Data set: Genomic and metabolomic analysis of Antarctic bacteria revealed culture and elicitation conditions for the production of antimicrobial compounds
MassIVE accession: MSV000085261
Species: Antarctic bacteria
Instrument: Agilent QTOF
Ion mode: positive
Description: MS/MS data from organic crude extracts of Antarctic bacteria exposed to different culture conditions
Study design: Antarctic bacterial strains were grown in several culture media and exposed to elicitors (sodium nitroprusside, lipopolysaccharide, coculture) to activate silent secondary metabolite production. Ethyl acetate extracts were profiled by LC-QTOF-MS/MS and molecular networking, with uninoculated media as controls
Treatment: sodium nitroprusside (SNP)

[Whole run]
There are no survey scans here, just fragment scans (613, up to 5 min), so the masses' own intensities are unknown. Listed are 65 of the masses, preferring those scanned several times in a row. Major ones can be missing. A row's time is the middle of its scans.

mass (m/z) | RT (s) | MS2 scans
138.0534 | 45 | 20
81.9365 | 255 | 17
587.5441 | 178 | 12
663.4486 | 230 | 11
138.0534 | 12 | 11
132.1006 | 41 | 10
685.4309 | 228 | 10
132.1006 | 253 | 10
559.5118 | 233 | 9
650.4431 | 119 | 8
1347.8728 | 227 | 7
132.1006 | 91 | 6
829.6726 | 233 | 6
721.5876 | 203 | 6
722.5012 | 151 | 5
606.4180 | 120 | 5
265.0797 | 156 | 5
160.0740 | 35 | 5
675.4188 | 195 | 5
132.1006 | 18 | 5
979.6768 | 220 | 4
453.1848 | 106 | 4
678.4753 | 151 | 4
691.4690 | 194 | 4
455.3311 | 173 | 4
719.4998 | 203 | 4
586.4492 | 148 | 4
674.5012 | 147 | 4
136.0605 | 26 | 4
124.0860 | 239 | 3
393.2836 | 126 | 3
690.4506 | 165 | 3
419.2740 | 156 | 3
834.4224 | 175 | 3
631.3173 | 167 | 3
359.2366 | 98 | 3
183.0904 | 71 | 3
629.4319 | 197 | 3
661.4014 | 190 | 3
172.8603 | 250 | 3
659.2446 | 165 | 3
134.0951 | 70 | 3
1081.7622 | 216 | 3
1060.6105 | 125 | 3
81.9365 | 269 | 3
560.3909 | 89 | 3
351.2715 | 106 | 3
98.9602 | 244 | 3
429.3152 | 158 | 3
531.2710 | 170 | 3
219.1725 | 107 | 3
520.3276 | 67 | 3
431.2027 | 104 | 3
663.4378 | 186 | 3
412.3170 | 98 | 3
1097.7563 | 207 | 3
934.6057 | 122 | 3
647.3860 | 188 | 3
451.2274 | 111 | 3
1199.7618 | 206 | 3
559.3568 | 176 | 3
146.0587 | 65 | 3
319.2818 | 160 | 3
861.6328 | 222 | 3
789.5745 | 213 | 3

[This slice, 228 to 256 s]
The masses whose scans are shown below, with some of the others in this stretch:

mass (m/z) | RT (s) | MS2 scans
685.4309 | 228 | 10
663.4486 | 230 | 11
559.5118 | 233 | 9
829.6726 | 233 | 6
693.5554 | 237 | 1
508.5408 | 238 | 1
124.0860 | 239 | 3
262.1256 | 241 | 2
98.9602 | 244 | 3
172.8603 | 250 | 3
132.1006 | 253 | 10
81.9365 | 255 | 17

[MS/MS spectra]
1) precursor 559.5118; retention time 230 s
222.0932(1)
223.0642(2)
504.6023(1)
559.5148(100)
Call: The ion is C34H68N2NaO2+. Another ion of the same compound would help confirm this.

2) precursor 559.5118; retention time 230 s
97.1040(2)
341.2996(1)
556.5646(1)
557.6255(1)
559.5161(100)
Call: The ion is C34H68N2NaO2+. Another ion of the same compound would help confirm this.

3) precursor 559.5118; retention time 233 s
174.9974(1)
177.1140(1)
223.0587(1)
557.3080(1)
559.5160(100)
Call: The ion is C34H68N2NaO2+. Another ion of the same compound would help confirm this.

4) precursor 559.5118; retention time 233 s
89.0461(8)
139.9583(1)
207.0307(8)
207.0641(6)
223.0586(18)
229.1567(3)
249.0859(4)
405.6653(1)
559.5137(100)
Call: Tentative composition C34H68N2NaO2+. Another ion of the same compound would help confirm this.

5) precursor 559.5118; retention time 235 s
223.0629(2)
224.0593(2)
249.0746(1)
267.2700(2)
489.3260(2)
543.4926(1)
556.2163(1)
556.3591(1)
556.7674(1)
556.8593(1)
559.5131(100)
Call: The ion is C34H68N2NaO2+. Another ion of the same compound would help confirm this.

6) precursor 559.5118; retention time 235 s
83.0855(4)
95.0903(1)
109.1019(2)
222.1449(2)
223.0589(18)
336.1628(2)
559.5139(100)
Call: The ion is C34H68N2NaO2+. Another ion of the same compound would help confirm this.

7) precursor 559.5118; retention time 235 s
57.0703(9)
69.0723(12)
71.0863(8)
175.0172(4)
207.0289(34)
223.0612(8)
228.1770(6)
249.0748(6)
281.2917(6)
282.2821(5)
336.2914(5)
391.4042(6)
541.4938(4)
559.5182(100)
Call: Tentative composition C34H68N2NaO2+. Another ion of the same compound would help confirm this.

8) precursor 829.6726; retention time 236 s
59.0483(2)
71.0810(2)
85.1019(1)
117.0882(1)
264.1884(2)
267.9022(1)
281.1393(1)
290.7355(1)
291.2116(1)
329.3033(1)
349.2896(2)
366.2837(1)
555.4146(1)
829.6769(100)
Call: By mass alone: 85.1019 C6H13+, 59.0483 C3H7O+.

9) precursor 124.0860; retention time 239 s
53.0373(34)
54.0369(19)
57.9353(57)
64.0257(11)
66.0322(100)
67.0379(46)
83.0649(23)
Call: Likely formula C6H9N3 ([M+H]+, ion C6H10N3+). Some main peaks are unassigned, so the spectrum may be mixed.

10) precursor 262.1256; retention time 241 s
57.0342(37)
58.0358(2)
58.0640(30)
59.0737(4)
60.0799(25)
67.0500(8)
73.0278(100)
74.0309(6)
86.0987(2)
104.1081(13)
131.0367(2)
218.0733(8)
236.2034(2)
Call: Tentative composition C11H20NO6+. (p = 0.52).
Assigned peaks: 57.0342 C3H5O+; 58.0640 C3H8N+; 60.0799 C3H10N+; 73.0278 C3H5O2+; 104.1081 C5H14NO+

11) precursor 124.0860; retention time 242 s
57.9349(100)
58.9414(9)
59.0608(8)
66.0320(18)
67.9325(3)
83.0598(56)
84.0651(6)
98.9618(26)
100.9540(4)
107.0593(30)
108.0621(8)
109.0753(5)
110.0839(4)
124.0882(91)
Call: Losses from the precursor: NH3 to 107.0593. By mass alone: 59.0608 C2H7N2+.

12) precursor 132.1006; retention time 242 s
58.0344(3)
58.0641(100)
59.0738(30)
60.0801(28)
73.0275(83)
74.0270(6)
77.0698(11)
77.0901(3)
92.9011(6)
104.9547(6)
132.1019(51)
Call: The ion is C6H14NO2+. (p = 1.00). Likely class: Organonitrogen compounds.
Assigned peaks: 58.0641 C3H8N+; 60.0801 C3H10N+; 73.0275 C3H5O2+; 132.1019 C6H14NO2+ (precursor)
Candidates for C6H13NO2 [M+H]+, with the chance of each: Beta-alanine betaine, C[N+](C)(C)CCC(=O)[O-] (52%); none of these (48%)

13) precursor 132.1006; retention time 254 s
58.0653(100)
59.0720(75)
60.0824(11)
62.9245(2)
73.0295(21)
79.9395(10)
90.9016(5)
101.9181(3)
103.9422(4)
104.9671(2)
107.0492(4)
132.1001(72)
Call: The ion is C6H14NO2+. (p = 1.00). Likely class: Organonitrogen compounds.
Assigned peaks: 58.0653 C3H8N+; 73.0295 C3H5O2+; 132.1001 C6H14NO2+ (precursor)
Candidates for C6H13NO2 [M+H]+, with the chance of each: Beta-alanine betaine, C[N+](C)(C)CCC(=O)[O-] (52%); none of these (48%)

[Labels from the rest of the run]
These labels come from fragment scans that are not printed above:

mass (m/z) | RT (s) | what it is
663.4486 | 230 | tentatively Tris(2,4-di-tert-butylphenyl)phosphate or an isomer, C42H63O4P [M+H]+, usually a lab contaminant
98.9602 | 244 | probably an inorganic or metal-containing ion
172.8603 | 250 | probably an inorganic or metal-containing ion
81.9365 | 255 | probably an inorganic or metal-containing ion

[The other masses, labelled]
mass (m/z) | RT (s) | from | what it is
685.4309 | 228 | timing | probably [M+Na]+ of the molecule that gives 663.4486 (tentatively Tris(2,4-di-tert-butylphenyl)phosphate or an isomer), usually a lab contaminant
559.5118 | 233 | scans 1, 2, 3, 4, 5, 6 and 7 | probably C34H68N2NaO2+
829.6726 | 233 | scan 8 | unassigned
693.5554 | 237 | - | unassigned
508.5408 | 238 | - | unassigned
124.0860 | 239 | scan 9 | probably C6H9N3 [M+H]+ (the spectrum may be mixed)
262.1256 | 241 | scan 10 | tentatively C11H20NO6+
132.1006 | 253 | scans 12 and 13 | C6H14NO2+

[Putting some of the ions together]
- At 230 s, 2 masses probably come from one molecule, tentatively Tris(2,4-di-tert-butylphenyl)phosphate or an isomer (C42H63O4P), usually a lab contaminant: 663.4486 [M+H]+ and 685.4309 [M+Na]+.